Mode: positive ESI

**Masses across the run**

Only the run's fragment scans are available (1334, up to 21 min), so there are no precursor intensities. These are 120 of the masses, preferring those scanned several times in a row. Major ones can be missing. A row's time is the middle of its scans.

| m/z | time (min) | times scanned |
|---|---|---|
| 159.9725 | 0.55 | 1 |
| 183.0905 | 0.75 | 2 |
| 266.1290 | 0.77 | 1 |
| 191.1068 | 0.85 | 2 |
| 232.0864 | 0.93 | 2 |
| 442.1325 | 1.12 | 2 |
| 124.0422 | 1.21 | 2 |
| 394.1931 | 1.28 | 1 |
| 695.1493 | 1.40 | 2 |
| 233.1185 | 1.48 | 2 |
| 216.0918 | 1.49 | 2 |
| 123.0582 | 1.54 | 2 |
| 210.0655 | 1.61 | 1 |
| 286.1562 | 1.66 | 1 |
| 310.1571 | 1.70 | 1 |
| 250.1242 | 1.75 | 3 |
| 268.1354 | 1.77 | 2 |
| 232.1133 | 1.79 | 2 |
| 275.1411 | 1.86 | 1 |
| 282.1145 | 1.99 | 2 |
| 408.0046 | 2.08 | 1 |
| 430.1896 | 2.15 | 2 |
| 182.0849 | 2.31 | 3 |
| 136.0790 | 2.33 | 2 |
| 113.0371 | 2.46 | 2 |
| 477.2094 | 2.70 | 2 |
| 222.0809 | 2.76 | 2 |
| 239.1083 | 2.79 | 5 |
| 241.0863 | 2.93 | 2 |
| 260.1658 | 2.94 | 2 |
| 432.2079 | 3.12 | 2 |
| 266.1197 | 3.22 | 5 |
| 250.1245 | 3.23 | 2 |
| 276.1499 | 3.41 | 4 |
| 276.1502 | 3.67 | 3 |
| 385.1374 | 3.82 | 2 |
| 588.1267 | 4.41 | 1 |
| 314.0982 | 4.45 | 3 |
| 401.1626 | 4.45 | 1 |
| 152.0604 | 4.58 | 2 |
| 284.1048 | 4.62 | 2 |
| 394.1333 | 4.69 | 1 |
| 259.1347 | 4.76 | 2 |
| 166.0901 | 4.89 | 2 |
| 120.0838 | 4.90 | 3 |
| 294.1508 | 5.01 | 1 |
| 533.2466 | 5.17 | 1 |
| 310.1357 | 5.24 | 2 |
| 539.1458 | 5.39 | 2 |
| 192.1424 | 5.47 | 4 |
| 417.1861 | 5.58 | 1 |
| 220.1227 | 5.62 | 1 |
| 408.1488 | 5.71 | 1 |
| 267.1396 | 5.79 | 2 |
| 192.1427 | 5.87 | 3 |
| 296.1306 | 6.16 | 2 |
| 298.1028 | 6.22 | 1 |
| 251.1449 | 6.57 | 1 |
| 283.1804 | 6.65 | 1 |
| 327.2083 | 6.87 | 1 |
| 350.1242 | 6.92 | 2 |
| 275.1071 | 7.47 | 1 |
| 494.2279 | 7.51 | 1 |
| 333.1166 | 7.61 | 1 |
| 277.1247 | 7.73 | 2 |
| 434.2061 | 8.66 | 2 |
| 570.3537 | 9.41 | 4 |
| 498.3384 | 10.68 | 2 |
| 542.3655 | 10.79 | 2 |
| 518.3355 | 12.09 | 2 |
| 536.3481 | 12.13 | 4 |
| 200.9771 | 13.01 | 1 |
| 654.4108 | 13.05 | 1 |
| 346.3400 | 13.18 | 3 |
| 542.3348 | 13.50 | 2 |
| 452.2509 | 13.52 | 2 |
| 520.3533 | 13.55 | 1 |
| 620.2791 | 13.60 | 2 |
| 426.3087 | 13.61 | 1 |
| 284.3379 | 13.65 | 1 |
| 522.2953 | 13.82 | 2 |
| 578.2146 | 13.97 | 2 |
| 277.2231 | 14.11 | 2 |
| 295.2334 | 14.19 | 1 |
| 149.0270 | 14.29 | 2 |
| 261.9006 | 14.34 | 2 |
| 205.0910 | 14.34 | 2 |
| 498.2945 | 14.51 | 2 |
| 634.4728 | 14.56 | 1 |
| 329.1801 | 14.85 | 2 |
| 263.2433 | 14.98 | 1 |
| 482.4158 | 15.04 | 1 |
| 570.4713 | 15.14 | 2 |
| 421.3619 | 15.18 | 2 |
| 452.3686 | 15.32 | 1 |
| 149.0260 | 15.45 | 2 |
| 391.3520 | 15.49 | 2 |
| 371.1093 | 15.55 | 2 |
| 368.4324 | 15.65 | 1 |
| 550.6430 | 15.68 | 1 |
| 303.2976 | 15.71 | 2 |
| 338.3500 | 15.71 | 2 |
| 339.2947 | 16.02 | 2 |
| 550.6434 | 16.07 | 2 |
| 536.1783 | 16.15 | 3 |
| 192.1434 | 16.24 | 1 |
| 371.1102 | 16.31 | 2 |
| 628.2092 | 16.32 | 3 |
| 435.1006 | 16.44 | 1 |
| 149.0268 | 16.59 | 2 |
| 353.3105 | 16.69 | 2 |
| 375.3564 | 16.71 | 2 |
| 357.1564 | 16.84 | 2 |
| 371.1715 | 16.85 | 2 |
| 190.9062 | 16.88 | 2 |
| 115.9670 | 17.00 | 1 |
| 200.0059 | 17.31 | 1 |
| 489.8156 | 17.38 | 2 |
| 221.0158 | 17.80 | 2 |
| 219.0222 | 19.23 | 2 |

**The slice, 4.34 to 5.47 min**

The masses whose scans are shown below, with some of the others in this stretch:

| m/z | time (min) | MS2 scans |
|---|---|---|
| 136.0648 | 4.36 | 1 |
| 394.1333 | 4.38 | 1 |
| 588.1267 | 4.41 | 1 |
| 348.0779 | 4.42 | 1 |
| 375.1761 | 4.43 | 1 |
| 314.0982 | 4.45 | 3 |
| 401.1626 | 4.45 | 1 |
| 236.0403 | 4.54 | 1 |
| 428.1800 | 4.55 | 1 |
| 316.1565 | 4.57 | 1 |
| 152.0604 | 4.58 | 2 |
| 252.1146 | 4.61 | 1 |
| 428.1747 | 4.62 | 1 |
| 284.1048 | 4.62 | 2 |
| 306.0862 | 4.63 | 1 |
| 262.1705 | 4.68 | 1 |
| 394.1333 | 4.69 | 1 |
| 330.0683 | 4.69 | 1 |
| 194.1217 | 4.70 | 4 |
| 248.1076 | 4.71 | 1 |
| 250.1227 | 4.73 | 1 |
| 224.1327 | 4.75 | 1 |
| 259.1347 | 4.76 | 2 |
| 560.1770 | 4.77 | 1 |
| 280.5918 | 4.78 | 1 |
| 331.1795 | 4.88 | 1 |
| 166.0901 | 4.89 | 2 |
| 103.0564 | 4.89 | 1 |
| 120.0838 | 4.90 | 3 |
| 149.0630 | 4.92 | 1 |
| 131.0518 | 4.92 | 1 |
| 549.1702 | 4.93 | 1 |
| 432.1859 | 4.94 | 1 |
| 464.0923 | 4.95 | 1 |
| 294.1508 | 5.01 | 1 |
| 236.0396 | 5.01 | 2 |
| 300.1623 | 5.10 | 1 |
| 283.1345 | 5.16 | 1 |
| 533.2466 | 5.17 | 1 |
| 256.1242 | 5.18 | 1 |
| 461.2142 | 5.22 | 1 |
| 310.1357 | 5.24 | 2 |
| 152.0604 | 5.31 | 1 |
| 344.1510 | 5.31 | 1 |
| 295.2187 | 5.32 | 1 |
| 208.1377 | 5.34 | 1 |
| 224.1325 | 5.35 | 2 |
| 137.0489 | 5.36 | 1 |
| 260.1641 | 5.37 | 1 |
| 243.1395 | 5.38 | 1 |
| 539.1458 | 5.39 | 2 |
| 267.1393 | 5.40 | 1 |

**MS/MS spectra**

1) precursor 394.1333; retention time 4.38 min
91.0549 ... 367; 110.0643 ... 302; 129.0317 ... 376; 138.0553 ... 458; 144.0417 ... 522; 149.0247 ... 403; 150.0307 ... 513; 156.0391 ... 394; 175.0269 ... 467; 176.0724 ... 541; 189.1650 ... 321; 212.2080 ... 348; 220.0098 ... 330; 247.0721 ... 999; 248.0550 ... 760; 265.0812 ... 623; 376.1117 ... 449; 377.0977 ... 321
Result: No formula scored well. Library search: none.

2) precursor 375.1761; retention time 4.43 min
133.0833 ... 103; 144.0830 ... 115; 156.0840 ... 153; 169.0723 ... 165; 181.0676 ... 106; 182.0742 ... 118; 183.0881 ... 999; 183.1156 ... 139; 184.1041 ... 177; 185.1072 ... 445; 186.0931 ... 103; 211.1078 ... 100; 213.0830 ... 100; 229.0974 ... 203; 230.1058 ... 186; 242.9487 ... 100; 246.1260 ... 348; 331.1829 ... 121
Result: Losses from the precursor: CO2 to 331.1829. Tentative formulas, best first: C20H27N2O3S+ 0.48. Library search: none.

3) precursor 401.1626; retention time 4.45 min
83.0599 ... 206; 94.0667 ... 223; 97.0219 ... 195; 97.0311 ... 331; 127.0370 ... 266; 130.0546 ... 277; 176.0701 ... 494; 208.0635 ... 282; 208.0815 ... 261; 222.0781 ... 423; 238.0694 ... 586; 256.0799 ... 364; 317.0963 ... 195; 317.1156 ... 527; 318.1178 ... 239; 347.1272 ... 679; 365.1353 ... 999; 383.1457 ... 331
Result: Losses from the precursor: 2 H2O to 365.1353, 3 H2O to 347.1272. Small ions: 94.0667 C6H8N+. No formula scored well. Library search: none.

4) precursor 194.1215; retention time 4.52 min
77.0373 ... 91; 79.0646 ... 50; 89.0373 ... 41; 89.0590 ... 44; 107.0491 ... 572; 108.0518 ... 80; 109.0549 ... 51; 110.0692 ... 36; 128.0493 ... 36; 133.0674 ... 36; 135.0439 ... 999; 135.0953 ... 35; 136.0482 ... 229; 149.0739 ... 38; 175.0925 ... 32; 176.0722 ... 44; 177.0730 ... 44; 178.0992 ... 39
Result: Composition C11H16NO2+; not identified further.
Annotated peaks:
77.0373 C6H5+
89.0373 C7H5+
107.0491 C7H7O+
135.0439 C8H7O2+
Ranked candidates:
(4-carboxyphenyl)methyl-trimethylazanium, C[N+](C)(C)Cc1ccc(C(=O)O)cc1 as [M]+ 0.14
2-phenyl-2-(trimethylazaniumyl)acetate, C[N+](C)(C)C(C(=O)[O-])c1ccccc1 as [M+H]+ 0.03
C[N+](C)(C)CC(=O)c1ccc(O)cc1 as [M]+ (in silico) 0.03
something else 0.80

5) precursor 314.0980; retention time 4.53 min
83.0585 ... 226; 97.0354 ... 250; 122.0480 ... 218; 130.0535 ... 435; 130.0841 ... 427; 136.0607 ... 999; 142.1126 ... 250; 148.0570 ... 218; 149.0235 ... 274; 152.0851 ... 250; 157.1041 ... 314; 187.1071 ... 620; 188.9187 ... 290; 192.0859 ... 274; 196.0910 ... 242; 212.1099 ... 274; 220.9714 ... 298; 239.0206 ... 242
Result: [M+H]+ of C11H15N5O4S; best candidate, uncertain: 5'-Deoxy-5'-(methylsulfinyl)adenosine, C[S+]([O-])CC1OC(n2cnc3c(N)ncnc32)C(O)C1O. This scan alone may not settle the call.
Annotated peaks:
149.0235 C8H5O3+
187.1071 C8H15N2O3+
196.0910 C9H14N3S+
Ranked candidates for C11H15N5O4S [M+H]+:
5'-Deoxy-5'-(methylsulfinyl)adenosine, C[S+]([O-])CC1OC(n2cnc3c(N)ncnc32)C(O)C1O 0.54
something else 0.46

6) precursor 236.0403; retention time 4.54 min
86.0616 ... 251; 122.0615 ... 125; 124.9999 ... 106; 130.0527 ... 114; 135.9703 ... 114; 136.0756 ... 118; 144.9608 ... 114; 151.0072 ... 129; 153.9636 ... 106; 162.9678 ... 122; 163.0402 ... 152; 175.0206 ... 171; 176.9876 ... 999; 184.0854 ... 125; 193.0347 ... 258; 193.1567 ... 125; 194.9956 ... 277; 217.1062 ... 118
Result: Losses from the precursor: HNCO to 193.0347. Tentative formulas, best first: C11H10NO3S+ 0.30. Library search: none.

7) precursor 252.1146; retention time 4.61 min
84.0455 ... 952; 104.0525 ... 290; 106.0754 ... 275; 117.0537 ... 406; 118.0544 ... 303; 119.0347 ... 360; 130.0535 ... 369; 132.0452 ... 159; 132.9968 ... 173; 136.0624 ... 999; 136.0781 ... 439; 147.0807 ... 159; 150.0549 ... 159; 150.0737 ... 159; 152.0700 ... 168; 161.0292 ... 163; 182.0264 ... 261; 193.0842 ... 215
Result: Small ions: 84.0455 C4H6NO+. No formula scored well. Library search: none.

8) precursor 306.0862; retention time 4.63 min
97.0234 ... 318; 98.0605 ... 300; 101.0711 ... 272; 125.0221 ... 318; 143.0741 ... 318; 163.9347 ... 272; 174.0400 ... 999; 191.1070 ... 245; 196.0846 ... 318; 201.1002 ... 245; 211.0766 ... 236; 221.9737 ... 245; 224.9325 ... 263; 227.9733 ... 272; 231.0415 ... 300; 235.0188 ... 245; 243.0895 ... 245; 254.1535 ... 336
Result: Composition C10H13N5NaO5+; not identified further. Another ion of the same compound would help confirm this. Much of the strong signal is not assigned to this ion.

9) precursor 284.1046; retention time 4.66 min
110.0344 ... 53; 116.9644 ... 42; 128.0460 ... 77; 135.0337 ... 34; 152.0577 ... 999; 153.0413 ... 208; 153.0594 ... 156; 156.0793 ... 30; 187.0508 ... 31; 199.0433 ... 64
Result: Ion C10H14N5O5+, likely [M+H]+ of C10H13N5O5; structure open. Class: Purine nucleosides. This scan alone may not settle the call.
Annotated peaks:
110.0344 C4H4N3O+
128.0460 C4H6N3O2+
152.0577 C5H6N5O+
153.0413 C5H5N4O2+
Ranked candidates for C10H13N5O5 [M+H]+:
Guanosine, Nc1nc2c(ncn2C2OC(CO)C(O)C2O)c(=O)[nH]1 0.39
something else 0.61

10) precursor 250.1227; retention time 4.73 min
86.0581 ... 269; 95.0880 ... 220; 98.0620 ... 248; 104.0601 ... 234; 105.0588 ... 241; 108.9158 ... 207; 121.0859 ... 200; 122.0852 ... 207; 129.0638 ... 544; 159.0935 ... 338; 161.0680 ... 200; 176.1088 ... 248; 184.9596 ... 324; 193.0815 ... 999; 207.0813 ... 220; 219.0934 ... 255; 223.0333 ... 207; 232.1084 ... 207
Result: Losses from the precursor: H2O to 232.1084. Small ions: 98.0620 C5H8NO+. No formula scored well. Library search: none.

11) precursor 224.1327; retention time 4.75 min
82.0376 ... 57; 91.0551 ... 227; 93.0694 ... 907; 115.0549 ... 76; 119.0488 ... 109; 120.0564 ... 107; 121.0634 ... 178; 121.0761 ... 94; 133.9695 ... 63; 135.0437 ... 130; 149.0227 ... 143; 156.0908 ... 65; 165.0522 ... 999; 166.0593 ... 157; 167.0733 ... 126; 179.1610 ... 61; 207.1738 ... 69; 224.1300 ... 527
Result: Composition C12H18NO3+; not identified further.
Annotated peaks:
91.0551 C7H7+
93.0694 C7H9+
115.0549 C9H7+
119.0488 C8H7O+
121.0634 C8H9O+
135.0437 C8H7O2+
224.1300 precursor

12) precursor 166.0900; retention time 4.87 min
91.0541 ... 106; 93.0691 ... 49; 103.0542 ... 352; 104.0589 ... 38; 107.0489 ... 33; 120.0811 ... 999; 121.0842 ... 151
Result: [M+H]+ of C9H11NO2: Phenylalanine, NC(Cc1ccccc1)C(=O)O. Class: Carboxylic acids and derivatives.
Annotated peaks:
91.0541 C7H7+ benzyl/tropylium
93.0691 C7H9+ from *Cc1ccccc1
103.0542 C8H7+
120.0811 C8H10N+ phenylalanine immonium
Ranked candidates for C9H11NO2 [M+H]+:
Phenylalanine, NC(Cc1ccccc1)C(=O)O 0.94
something else 0.06

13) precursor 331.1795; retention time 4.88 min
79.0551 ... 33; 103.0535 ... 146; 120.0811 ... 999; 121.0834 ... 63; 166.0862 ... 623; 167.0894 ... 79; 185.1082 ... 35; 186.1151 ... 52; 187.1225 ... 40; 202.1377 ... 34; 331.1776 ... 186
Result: Tentative formulas, best first: C17H23N4O3+ 0.35. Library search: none.

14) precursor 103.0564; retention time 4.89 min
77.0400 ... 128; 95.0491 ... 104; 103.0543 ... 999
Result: Composition C8H7+; not identified further. May be an in-source fragment.
Annotated peaks:
77.0400 C6H5+
103.0543 precursor

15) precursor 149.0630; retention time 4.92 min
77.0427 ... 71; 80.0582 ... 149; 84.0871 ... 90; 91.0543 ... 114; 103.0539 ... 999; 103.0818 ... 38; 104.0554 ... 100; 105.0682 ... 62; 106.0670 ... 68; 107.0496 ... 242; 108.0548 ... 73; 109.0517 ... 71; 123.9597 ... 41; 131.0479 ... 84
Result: Best ion formula, uncertain: C6H13O2S+. This scan alone may not settle the call.

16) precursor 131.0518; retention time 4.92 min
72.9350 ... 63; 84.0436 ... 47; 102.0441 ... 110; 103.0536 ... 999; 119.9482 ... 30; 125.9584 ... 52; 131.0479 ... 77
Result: Ion C9H7O+, likely [M+H]+ of C9H6O; structure open.
Annotated peaks:
103.0536 C8H7+
131.0479 precursor
Ranked candidates for C9H8O2 [M+H-H2O]+:
Cinnamic acid, O=C(O)C=Cc1ccccc1 0.15
something else 0.85

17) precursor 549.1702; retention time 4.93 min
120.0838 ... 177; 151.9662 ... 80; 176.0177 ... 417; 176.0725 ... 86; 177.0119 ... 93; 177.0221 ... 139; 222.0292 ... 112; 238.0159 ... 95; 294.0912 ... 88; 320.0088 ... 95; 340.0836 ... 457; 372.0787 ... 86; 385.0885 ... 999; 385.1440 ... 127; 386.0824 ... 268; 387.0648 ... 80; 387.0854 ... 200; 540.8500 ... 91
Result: Tentative formulas, best first: C24H29N4O9S+ 0.10. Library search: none.

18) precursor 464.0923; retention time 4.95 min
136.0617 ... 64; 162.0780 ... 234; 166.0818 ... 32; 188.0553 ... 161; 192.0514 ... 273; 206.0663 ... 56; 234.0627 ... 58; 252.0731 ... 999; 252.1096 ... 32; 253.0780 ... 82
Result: No formula scored well. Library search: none.

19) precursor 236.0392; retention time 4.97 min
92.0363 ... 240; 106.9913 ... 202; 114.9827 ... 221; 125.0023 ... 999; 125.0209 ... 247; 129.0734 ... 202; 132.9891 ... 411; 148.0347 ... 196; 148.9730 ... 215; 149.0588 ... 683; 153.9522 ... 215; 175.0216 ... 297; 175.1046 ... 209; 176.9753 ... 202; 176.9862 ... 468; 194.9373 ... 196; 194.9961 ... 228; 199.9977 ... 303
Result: No formula scored well. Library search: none.

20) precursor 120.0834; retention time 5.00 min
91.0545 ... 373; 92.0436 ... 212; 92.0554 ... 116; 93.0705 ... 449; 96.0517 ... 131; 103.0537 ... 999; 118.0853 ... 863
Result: Losses from the precursor: HCN to 93.0705. No formula scored well. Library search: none.

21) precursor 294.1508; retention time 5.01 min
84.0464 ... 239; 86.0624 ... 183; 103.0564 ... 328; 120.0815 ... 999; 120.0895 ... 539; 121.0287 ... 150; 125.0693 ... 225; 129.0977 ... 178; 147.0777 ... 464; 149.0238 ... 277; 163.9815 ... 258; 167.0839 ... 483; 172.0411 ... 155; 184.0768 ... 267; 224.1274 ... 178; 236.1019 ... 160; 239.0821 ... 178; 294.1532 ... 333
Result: Best ion formula, uncertain: C14H20N3O4+. This scan alone may not settle the call.
Annotated peaks:
84.0464 C4H6NO+
120.0815 C8H10N+
121.0287 C7H5O2+
125.0693 C6H9N2O+
147.0777 C5H11N2O3+
149.0238 C8H5O3+
167.0839 C13H11+
184.0768 C12H10NO+
224.1274 C12H18NO3+
236.1019 C11H14N3O3+
Ranked candidates for C14H19N3O4 [M+H]+:
Phe-Gln, NC(=O)CCC(NC(=O)C(N)Cc1ccccc1)C(=O)O 0.09
Phenylalanyl-Gamma-glutamate, NC(CCC(=O)NC(=O)C(N)Cc1ccccc1)C(=O)O 0.04
something else 0.87

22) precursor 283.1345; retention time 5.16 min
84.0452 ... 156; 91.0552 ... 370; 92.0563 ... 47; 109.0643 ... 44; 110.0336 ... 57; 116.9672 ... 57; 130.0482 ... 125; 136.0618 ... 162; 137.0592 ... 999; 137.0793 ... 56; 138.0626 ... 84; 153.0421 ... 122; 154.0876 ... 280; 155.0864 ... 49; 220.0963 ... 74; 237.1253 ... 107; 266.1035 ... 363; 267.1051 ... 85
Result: Ion C13H19N2O5+, likely [M+H]+ of C13H18N2O5; structure open.
Annotated peaks:
84.0452 C4H6NO+
91.0552 C7H7+
109.0643 C7H9O+
130.0482 C5H8NO3+
136.0618 C4H10NO4+
137.0592 C8H9O2+
137.0793 C5H13O4+
154.0876 C8H12NO2+
155.0864 C12H11+
220.0963 C12H14NO3+
237.1253 C12H17N2O3+
266.1035 C13H16NO5+
Ranked candidates for C13H18N2O5 [M+H]+:
NC(=O)CCC(NCCc1ccc(O)c(O)c1)C(=O)O 0.18
NC(CCC(=O)NCCc1ccc(O)c(O)c1)C(=O)O 0.06
something else 0.76

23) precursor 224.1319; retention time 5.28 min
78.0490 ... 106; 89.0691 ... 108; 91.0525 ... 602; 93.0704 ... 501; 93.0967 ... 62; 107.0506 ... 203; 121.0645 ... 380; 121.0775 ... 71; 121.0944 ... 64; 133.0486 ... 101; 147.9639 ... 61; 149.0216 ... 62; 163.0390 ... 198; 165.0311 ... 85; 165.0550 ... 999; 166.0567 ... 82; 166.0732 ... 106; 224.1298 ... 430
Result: Best ion formula, uncertain: C12H18NO3+. This scan alone may not settle the call.
Annotated peaks:
91.0525 C7H7+
93.0704 C7H9+
107.0506 C7H7O+
121.0645 C8H9O+
165.0550 C9H9O3+
224.1298 precursor

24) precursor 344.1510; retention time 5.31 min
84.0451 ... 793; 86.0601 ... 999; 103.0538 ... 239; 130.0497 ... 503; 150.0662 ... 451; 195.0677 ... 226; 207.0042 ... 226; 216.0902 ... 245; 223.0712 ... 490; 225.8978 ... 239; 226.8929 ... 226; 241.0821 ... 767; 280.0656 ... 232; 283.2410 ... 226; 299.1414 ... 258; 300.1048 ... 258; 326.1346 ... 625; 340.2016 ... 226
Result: Small ions: 86.0601 C4H8NO+, 84.0451 C4H6NO+. Tentative formulas, best first: C12H27NO8P+ 0.10. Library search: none.

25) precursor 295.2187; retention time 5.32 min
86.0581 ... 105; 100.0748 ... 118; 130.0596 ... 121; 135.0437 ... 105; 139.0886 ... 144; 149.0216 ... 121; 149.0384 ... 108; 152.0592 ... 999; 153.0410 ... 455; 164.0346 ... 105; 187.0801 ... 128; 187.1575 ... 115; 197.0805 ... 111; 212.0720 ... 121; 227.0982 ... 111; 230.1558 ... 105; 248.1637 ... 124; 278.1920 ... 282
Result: Losses from the precursor: NH3 to 278.1920. No formula scored well. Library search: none.

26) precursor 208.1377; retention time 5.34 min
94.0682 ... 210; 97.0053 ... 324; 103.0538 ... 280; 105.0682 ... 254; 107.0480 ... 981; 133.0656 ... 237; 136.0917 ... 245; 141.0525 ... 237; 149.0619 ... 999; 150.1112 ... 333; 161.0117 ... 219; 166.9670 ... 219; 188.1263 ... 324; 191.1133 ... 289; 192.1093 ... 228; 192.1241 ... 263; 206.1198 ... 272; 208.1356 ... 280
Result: Losses from the precursor: C3H9N to 149.0619. No formula scored well. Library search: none.

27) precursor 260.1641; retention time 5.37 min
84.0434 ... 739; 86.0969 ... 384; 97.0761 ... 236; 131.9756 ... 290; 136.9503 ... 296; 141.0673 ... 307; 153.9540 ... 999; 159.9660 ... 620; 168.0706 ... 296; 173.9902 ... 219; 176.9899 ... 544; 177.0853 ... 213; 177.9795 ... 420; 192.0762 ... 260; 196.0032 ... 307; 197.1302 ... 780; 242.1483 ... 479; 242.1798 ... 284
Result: Small ions: 86.0969 C5H12N+. No formula scored well. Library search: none.

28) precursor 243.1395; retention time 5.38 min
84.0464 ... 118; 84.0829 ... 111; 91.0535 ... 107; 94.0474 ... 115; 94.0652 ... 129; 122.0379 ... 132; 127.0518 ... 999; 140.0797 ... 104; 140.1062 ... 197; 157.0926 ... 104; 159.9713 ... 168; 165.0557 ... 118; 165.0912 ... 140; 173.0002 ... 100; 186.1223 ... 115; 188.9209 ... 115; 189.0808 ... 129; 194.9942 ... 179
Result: Losses from the precursor: C6H6 to 165.0912. No formula scored well. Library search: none.

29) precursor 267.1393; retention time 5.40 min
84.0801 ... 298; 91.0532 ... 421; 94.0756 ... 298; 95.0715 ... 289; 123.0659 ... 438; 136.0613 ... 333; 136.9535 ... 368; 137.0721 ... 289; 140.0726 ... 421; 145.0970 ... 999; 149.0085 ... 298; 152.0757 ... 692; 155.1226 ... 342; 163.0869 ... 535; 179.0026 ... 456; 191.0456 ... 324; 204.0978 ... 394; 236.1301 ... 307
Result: Small ions: 84.0801 C5H10N+. No formula scored well. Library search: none.

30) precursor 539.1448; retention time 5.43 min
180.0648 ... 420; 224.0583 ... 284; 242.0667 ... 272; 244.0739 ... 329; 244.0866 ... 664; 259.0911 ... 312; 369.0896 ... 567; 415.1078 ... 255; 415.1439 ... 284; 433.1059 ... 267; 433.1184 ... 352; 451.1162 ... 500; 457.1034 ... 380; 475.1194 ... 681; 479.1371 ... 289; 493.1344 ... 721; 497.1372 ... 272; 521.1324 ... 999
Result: Losses from the precursor: H2O to 521.1324, CH2O2 to 493.1344. No formula scored well. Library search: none.

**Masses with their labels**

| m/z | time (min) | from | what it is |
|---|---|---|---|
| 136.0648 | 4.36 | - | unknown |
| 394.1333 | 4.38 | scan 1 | unknown |
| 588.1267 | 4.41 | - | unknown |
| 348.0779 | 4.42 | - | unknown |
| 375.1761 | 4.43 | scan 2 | unknown |
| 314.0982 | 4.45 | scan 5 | tentatively 5'-Deoxy-5'-(methylsulfinyl)adenosine, C11H15N5O4S [M+H]+ |
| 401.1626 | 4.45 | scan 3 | unknown |
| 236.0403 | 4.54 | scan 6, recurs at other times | unknown (perhaps background, or a peak's tail) |
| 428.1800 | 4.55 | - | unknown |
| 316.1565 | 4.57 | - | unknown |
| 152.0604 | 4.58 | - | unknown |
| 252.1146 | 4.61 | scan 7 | unknown |
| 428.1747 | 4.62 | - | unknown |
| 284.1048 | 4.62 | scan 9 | probably C10H13N5O5 [M+H]+ |
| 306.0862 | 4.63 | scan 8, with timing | probably [M+Na]+ of the molecule that gives 284.1048 (C10H13N5O5) |
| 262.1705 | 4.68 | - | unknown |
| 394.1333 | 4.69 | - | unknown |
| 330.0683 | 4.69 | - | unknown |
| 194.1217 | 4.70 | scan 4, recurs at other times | C11H16NO2+ (perhaps background, or a peak's tail) |
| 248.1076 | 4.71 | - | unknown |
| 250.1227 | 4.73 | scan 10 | unknown |
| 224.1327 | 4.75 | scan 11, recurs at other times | C12H18NO3+ (perhaps background, or a peak's tail) |
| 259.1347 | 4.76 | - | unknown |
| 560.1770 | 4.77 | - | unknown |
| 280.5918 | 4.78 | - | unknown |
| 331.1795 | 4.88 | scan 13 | unknown |
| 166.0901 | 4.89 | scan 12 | Phenylalanine, C9H11NO2 [M+H]+ |
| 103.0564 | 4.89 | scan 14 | C8H7+ |
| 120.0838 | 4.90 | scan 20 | unknown |
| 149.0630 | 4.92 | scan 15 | tentatively C6H13O2S+ |
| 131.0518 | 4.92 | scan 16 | probably C9H6O [M+H]+ |
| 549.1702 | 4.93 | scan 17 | unknown |
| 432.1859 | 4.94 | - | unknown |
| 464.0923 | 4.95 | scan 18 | unknown |
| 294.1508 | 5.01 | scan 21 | tentatively C14H20N3O4+ |
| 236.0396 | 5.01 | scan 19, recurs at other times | unknown (perhaps background, or a peak's tail) |
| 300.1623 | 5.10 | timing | probably [M+NH4]+ of the molecule that gives 283.1345 (C13H18N2O5) |
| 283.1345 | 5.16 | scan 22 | probably C13H18N2O5 [M+H]+ |
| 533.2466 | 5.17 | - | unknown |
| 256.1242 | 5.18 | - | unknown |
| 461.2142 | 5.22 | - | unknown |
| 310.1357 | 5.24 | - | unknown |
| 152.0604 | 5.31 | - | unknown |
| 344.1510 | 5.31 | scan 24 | unknown |
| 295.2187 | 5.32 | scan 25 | unknown |
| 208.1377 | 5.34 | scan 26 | unknown |
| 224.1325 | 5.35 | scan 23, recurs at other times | tentatively C12H18NO3+ (perhaps background, or a peak's tail) |
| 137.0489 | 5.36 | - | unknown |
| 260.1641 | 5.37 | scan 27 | unknown |
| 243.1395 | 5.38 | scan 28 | unknown |
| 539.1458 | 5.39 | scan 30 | unknown |
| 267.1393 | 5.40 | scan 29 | unknown |

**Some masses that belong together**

- At 4.62 min, 2 masses probably come from one molecule, C10H13N5O5: 284.1048 [M+H]+ and 306.0862 [M+Na]+.
- At 5.16 min, 2 masses probably come from one molecule, C13H18N2O5: 283.1345 [M+H]+ and 300.1623 [M+NH4]+.